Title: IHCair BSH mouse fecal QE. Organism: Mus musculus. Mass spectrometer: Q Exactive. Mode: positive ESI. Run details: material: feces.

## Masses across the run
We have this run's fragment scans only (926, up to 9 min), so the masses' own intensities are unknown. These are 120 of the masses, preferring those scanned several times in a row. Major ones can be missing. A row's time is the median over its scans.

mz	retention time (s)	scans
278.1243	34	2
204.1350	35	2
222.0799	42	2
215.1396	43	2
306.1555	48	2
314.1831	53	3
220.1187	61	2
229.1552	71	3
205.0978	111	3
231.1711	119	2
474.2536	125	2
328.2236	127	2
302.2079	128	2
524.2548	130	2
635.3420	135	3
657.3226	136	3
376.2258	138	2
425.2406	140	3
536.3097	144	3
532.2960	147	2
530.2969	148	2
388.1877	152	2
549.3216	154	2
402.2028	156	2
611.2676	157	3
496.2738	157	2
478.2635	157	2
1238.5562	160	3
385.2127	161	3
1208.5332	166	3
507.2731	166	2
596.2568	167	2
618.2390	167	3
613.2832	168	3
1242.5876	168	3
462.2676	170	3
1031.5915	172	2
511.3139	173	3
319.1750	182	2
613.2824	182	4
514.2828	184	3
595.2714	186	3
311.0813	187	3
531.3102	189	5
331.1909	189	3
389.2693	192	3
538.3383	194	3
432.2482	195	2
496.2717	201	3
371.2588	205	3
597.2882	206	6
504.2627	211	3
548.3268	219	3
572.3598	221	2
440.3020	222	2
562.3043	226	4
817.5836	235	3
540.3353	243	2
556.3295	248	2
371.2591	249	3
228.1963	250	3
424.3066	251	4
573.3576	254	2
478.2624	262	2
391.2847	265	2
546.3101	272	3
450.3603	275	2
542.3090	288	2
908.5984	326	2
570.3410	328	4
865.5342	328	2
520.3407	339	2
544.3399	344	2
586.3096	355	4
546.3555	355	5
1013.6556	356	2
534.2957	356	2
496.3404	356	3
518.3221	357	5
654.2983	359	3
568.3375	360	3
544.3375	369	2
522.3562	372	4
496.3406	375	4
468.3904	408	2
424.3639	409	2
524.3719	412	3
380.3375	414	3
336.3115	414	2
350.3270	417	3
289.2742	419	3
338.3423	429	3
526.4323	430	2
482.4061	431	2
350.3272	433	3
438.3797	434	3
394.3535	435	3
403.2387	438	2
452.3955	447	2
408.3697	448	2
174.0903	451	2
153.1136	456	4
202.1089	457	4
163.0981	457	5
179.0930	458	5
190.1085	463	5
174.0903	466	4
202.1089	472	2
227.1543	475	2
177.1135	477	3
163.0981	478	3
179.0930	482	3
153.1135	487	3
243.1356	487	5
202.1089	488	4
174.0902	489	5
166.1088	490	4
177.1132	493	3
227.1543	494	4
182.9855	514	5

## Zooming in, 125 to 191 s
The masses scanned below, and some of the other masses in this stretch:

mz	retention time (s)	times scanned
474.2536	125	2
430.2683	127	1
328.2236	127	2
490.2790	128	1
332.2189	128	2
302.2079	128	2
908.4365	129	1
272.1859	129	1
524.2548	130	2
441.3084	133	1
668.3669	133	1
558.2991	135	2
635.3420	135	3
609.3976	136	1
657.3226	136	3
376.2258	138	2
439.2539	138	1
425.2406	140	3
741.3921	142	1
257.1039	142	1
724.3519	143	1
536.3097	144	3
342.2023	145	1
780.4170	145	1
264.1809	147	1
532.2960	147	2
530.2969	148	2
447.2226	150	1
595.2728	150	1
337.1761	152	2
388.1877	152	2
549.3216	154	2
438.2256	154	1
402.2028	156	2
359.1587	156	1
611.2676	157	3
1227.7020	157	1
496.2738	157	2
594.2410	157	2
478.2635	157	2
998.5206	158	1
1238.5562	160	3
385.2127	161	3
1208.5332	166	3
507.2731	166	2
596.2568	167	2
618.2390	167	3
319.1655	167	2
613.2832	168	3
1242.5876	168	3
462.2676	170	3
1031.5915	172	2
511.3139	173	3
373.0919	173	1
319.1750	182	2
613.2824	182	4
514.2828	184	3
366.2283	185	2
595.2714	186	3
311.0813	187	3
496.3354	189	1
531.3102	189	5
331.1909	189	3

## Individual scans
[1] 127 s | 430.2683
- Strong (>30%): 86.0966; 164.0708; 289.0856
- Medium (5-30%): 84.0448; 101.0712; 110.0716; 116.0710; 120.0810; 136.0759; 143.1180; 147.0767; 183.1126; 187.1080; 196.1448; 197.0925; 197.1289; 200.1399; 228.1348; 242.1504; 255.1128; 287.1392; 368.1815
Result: By mass alone: 147.0767 C5H11N2O3+, 120.0810 C8H10N+, 116.0710 C5H10NO2+, 101.0712 C4H9N2O+, 86.0966 C5H12N+, 84.0448 C4H6NO+. Possible markers: 86.0966 (leucine or isoleucine immonium).

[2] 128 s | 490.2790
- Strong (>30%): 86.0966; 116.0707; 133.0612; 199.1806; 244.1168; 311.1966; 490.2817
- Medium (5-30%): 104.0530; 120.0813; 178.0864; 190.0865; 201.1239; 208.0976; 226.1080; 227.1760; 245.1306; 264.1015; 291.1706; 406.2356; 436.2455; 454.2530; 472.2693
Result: Mass differences fit H2O to 472.2693, 3 H2O to 436.2455. By mass alone: 120.0813 C8H10N+, 116.0707 C5H10NO2+, 86.0966 C5H12N+. Possible markers: 120.0813 (phenylalanine immonium), 86.0966 (leucine or isoleucine immonium).

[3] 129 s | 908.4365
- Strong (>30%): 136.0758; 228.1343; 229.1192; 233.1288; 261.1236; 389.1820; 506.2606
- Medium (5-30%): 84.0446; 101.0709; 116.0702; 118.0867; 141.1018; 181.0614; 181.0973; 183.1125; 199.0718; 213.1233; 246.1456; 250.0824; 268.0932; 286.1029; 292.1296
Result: Ion formula probably C40H62N9O15+. Estimated probability 0.57.
Fragment ions: 84.0446 C4H6NO+; 101.0709 C4H9N2O+; 116.0702 C5H10NO2+; 118.0867 C5H12NO2+; 136.0758 C8H10NO+; 141.1018 C7H13N2O+; 181.0614 C8H9N2O3+; 181.0973 C9H13N2O2+; 183.1125 C9H15N2O2+; 199.0718 C8H11N2O4+; 213.1233 C10H17N2O3+; 228.1343 C10H18N3O3+; 233.1288 C13H17N2O2+; 250.0824 C11H12N3O4+; 261.1236 C14H17N2O3+; 286.1029 C11H16N3O6+

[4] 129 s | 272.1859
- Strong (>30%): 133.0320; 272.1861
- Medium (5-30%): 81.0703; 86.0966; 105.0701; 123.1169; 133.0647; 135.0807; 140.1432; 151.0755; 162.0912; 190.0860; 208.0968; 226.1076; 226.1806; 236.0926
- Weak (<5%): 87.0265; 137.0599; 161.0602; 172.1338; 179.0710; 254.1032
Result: Mass differences fit CH2O2 to 226.1806, C5H8O4 to 140.1432. By mass alone: 172.1338 C9H18NO2+, 140.1432 C9H18N+, 123.1169 C9H15+, 86.0966 C5H12N+, 81.0703 C6H9+. Possible markers: 86.0966 (leucine or isoleucine immonium).

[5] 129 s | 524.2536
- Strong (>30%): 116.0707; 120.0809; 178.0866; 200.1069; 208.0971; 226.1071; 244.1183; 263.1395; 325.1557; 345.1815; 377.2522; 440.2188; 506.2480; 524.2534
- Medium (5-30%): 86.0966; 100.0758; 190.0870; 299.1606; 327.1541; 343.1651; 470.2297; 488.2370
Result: By mass alone: 120.0809 C8H10N+, 116.0707 C5H10NO2+, 86.0966 C5H12N+. Possible markers: 120.0809 (phenylalanine immonium), 86.0966 (leucine or isoleucine immonium).

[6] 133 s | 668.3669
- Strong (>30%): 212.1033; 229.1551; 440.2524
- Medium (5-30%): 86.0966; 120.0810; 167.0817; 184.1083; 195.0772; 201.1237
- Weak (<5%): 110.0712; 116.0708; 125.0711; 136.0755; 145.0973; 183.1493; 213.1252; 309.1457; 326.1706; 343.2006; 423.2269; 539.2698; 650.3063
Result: By mass alone: 120.0810 C8H10N+, 86.0966 C5H12N+.

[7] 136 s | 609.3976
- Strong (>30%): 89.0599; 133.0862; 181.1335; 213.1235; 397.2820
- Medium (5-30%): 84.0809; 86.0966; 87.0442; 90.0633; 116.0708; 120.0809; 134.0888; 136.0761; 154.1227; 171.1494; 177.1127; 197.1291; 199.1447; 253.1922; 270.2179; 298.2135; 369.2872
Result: By mass alone: 136.0761 C8H10NO+, 133.0862 C6H13O3+, 120.0809 C8H10N+, 116.0708 C5H10NO2+, 89.0599 C4H9O2+, 87.0442 C4H7O2+, 86.0966 C5H12N+, 84.0809 C5H10N+. Possible markers: 136.0761 (tyrosine immonium), 133.0862 (polyethylene glycol unit), 89.0599 (polyethylene glycol unit).

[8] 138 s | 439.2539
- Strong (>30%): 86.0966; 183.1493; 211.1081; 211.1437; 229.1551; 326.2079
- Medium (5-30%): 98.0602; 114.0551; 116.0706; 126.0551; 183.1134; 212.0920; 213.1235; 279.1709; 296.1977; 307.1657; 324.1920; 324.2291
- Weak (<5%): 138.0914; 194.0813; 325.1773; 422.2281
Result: By mass alone: 116.0706 C5H10NO2+, 114.0551 C5H8NO2+, 86.0966 C5H12N+. Possible markers: 86.0966 (leucine or isoleucine immonium). Formula candidates: C21H35N4O6+, score 0.24.

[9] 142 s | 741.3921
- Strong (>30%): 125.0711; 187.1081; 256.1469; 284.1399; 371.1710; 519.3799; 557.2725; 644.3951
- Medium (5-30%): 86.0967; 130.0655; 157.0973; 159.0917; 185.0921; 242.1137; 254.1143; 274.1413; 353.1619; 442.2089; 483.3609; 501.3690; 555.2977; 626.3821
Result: Ion C36H53N8O9+, likely [M+H]+ of C36H52N8O9; structure open. Estimated probability 0.92. Likely class: Polypeptides.
Fragment ions: 86.0967 C5H12N+; 125.0711 C6H9N2O+; 130.0655 C9H8N+; 157.0973 C7H13N2O2+; 159.0917 C10H11N2+; 185.0921 C8H13N2O3+; 187.1081 C8H15N2O3+; 242.1137 C10H16N3O4+; 256.1469 C17H20O2+•; 284.1399 C16H18N3O2+
Possible structures for C36H52N8O9 [M+H]+ (probability): CCC(C)C(NC(=O)C(C)N)C(=O)N1CCCC1C(=O)NC(Cc1c[nH]c2ccccc12)C(=O)NC(CO)C(=O)N1CCCC1C(=O)NC(C)C(=O)O (in silico) (0.12); not listed (0.88)

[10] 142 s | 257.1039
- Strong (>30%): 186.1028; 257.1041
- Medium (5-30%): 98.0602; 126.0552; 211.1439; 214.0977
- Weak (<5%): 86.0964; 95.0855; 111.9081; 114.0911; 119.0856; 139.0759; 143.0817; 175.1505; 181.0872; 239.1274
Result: Tentatively Lumiflavin, Cc1cc2nc3c(O)nc(=O)nc-3n(C)c2cc1C (C13H12N4O2, [M+H]+). Estimated probability 0.60. Likely class: Pteridines and derivatives.
Fragment ions: 98.0602 C5H8NO+; 126.0552 C6H8NO2+; 186.1028 C11H12N3+ (loss of C2HNO2); 214.0977 C12H12N3O+ (loss of HNCO); 257.1041 C13H13N4O2+ (precursor)
Possible structures for C13H12N4O2 [M+H]+ (probability): Lumiflavin, Cc1cc2nc3c(O)nc(=O)nc-3n(C)c2cc1C (0.60); not listed (0.40)

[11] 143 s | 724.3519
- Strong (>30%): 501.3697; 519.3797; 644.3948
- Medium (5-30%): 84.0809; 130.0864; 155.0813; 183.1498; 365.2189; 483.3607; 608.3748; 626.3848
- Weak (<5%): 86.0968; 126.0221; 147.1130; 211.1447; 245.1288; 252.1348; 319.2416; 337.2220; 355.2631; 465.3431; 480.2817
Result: Mass differences fit SO3 to 644.3948. By mass alone: 84.0809 C5H10N+.

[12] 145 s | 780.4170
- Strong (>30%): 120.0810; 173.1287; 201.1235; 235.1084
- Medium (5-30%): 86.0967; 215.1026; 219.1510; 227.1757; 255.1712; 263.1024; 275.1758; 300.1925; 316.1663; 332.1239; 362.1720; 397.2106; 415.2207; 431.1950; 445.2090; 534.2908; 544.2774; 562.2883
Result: By mass alone: 120.0810 C8H10N+, 86.0967 C5H12N+. Possible markers: 120.0810 (phenylalanine immonium), 86.0967 (leucine or isoleucine immonium).

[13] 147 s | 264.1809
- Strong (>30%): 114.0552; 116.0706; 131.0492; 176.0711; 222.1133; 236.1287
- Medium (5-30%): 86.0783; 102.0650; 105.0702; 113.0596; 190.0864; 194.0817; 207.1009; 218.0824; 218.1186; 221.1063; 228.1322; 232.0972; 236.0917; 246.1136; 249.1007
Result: By mass alone: 116.0706 C5H10NO2+.

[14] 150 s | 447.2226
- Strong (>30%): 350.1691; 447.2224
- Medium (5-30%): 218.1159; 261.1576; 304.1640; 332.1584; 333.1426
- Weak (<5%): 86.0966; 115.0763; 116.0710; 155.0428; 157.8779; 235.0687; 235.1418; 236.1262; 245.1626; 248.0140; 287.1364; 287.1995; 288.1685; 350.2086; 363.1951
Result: Ion formula probably C20H32N4NaO6+. A better scan would help confirm this. Estimated probability 0.58.
Fragment ions: 86.0966 C5H12N+; 115.0763 C6H11O2+; 116.0710 C5H10NO2+; 155.0428 C4H8N2NaO3+; 218.1159 C11H17NNaO2+; 235.1418 C11H20N2NaO2+; 236.1262 C11H19NNaO3+; 261.1576 C13H22N2NaO2+; 288.1685 C14H23N3NaO2+; 304.1640 C14H23N3NaO3+; 332.1584 C15H23N3NaO4+; 333.1426 C15H22N2NaO5+; 350.1691 C15H25N3NaO5+ (loss of C5H7NO); 350.2086 C18H28N3O4+ (loss of C2H4NNaO2); 447.2224 C20H32N4NaO6+ (precursor)

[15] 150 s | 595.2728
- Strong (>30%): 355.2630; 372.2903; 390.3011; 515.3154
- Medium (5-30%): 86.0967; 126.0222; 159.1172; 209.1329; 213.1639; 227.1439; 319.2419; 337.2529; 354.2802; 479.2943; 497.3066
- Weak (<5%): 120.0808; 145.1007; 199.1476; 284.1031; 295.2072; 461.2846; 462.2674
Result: Ion formula probably C26H47N2O9S2+. Another ion of the same compound would help confirm this. Estimated probability 0.54.
Fragment ions: 86.0967 C5H12N+; 120.0808 C8H10N+; 126.0222 C2H8NO3S+; 145.1007 C11H13+; 159.1172 C12H15+; 199.1476 C15H19+; 213.1639 C16H21+; 227.1439 C16H19O+; 295.2072 C21H27O+; 354.2802 C24H36NO+; 355.2630 C24H35O2+; 372.2903 C24H38NO2+; 390.3011 C24H40NO3+; 479.2943 C22H43N2O9+; 497.3066 C26H45N2O5S+ (loss of H2O4S); 515.3154 C26H47N2O6S+ (loss of SO3)

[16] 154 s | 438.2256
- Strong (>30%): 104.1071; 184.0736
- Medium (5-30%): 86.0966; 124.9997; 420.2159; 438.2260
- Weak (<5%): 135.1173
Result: Ion C19H37NO8P+, likely [M+H]+ of C19H36NO8P; structure open. Estimated probability 0.83. Likely class: Glycerophospholipids.
Fragment ions: 86.0966 C5H12N+; 104.1071 C5H14NO+; 124.9997 C2H6O4P+; 184.0736 C5H15NO4P+; 420.2159 C19H35NO7P+ (loss of H2O); 438.2260 C19H37NO8P+ (precursor)

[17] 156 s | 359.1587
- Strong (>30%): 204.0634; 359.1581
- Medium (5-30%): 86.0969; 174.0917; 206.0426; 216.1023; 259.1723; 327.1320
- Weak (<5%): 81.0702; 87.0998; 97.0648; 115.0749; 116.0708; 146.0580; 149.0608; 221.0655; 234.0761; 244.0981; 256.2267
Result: Mass differences fit CH4O to 327.1320. By mass alone: 116.0708 C5H10NO2+, 86.0969 C5H12N+, 81.0702 C6H9+. Possible markers: 86.0969 (leucine or isoleucine immonium). Formula candidates: C17H24N2NaO5+, score 0.09.

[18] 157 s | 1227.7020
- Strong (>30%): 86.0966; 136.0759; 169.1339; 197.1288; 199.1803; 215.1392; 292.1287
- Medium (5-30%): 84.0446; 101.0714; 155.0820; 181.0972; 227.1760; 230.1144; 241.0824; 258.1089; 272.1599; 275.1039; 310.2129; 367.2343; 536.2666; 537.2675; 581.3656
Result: By mass alone: 101.0714 C4H9N2O+, 86.0966 C5H12N+, 84.0446 C4H6NO+. Possible markers: 86.0966 (leucine or isoleucine immonium).

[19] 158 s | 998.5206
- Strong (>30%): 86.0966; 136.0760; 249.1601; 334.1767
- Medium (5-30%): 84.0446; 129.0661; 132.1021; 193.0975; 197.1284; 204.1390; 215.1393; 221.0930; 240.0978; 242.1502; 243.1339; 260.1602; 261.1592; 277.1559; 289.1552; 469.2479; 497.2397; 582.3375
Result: Ion C48H72N9O14+, likely [M+H]+ of C48H71N9O14; structure open. Estimated probability 0.88.
Fragment ions: 84.0446 C4H6NO+; 86.0966 C5H12N+; 129.0661 C5H9N2O2+; 132.1021 C6H14NO2+; 136.0760 C8H10NO+; 193.0975 C10H13N2O2+; 197.1284 C10H17N2O2+; 204.1390 C13H18NO+; 215.1393 C10H19N2O3+; 221.0930 C11H13N2O3+; 240.0978 C10H14N3O4+; 242.1502 C11H20N3O3+; 243.1339 C11H19N2O4+; 249.1601 C14H21N2O2+; 260.1602 C11H22N3O4+; 261.1592 C15H21N2O2+; 277.1559 C15H21N2O3+; 289.1552 C16H21N2O3+

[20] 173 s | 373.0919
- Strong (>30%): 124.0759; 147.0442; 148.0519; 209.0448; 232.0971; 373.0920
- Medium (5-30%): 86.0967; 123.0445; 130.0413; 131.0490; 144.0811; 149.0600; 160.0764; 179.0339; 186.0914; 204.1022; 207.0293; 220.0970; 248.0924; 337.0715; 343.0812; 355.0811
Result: Ion C19H17O8+, likely [M+H]+ of C19H16O8; structure open. Estimated probability 0.94. Likely class: Coumarinolignans.
Fragment ions: 123.0445 C7H7O2+; 131.0490 C9H7O+; 147.0442 C9H7O2+; 148.0519 C9H8O2+•; 149.0600 C9H9O2+; 179.0339 C9H7O4+; 207.0293 C10H7O5+; 209.0448 C10H9O5+; 337.0715 C19H13O6+ (loss of 2 H2O); 343.0812 C18H15O7+ (loss of CH2O); 355.0811 C19H15O7+ (loss of H2O); 373.0920 C19H17O8+ (precursor)
Possible structures for C19H16O8 [M+H]+ (probability): COc1c2c(cc3ccc(=O)oc13)OC(c1ccc(O)c(O)c1)C(CO)O2 (0.05); COc1cc2ccc(=O)oc2c2c1OC(c1ccc(O)c(O)c1)C(CO)O2 (in silico) (0.05); not listed (0.90)

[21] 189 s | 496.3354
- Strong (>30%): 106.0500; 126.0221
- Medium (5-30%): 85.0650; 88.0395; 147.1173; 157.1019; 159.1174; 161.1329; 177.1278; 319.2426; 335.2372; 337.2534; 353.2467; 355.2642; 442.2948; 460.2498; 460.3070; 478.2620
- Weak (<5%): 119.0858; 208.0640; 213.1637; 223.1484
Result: By mass alone: 161.1329 C12H17+, 159.1174 C12H15+, 157.1019 C12H13+, 147.1173 C11H15+, 106.0500 C3H8NO3+, 88.0395 C3H6NO2+, 85.0650 C5H9O+.

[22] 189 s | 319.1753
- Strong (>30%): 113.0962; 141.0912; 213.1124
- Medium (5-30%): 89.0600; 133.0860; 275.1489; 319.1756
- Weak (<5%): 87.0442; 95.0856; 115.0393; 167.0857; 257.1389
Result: Formula candidates: C15H27O7+, score 0.87. Top candidate: [M+H]+ of C15H26O7. Under C15H27O7+: assigned product ions: 275.1489 C13H23O6+, 213.1124 C11H17O4+, 141.0912 C8H13O2+, 133.0860 C6H13O3+, 113.0962 C7H13O+, 89.0600 C4H9O2+, 87.0442 C4H7O2+.

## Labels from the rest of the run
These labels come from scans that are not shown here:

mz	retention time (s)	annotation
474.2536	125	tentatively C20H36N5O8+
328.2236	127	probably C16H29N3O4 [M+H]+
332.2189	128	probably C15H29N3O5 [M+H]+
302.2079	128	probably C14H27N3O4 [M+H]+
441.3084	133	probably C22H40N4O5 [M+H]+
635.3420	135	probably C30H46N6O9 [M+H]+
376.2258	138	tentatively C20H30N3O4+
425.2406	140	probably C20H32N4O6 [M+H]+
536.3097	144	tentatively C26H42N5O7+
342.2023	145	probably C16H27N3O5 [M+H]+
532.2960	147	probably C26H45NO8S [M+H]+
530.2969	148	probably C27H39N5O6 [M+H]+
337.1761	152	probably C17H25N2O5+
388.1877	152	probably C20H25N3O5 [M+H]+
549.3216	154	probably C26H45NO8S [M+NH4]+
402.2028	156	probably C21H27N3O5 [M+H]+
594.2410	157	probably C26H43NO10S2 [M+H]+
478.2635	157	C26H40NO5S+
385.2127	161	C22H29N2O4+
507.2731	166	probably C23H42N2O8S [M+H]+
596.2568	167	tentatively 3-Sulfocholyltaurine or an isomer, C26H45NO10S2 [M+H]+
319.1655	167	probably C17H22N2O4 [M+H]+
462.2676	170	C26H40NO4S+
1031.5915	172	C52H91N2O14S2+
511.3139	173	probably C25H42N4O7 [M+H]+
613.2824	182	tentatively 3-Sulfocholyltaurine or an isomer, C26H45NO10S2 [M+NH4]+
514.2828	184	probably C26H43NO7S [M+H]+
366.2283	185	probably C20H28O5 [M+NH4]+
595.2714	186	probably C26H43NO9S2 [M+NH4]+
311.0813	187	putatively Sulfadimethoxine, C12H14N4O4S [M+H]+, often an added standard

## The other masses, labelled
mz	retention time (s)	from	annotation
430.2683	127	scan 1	not assigned
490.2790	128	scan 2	not assigned
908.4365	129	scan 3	tentatively C40H62N9O15+
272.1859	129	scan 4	not assigned
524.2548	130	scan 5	not assigned
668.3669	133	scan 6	not assigned
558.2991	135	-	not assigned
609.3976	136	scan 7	not assigned
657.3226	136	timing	probably [M+Na]+ of the molecule that gives 635.3420 (C30H46N6O9)
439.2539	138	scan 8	not assigned
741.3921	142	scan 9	probably C36H52N8O9 [M+H]+
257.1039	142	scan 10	tentatively Lumiflavin, C13H12N4O2 [M+H]+
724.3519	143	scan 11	not assigned
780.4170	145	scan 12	not assigned
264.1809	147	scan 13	not assigned
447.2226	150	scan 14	tentatively C20H32N4NaO6+
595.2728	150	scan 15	tentatively C26H47N2O9S2+
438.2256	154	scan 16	probably C19H36NO8P [M+H]+
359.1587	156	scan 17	not assigned
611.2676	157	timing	probably [M+NH4]+ of the molecule that gives 594.2410 (C26H43NO10S2)
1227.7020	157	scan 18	not assigned
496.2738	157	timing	probably [M+H-2H2O]+ of the molecule that gives 549.3216 (C26H45NO8S)
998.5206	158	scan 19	probably C48H71N9O14 [M+H]+
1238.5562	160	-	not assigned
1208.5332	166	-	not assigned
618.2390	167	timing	probably [M+Na]+ of the molecule that gives 596.2568 (tentatively 3-Sulfocholyltaurine or an isomer)
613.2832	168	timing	probably [M+NH4]+ of the molecule that gives 596.2568 (tentatively 3-Sulfocholyltaurine or an isomer)
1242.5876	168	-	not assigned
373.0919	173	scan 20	probably C19H16O8 [M+H]+
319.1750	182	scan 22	not assigned
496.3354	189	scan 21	not assigned
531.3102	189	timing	probably [M+NH4]+ of the molecule that gives 514.2828 (C26H43NO7S)
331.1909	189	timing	probably [M+H-H2O]+ of the molecule that gives 366.2283 (C20H28O5)

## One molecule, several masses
- At 135 s, 2 masses probably come from one molecule, C30H46N6O9: 635.3420 [M+H]+ and 657.3226 [M+Na]+.
- At 154 s, 2 masses probably come from one molecule, C26H45NO8S: 549.3216 [M+NH4]+ and 496.2738 [M+H-2H2O]+.
- At 157 s, 2 masses probably come from one molecule, C26H43NO10S2: 594.2410 [M+H]+ and 611.2676 [M+NH4]+.
- At 167 s, 3 masses probably come from one molecule, tentatively 3-Sulfocholyltaurine or an isomer (C26H45NO10S2): 596.2568 [M+H]+, 618.2390 [M+Na]+ and 613.2832 [M+NH4]+.
- At 184 s, 2 masses probably come from one molecule, C26H43NO7S: 514.2828 [M+H]+ and 531.3102 [M+NH4]+.
- At 185 s, 2 masses probably come from one molecule, C20H28O5: 366.2283 [M+NH4]+ and 331.1909 [M+H-H2O]+.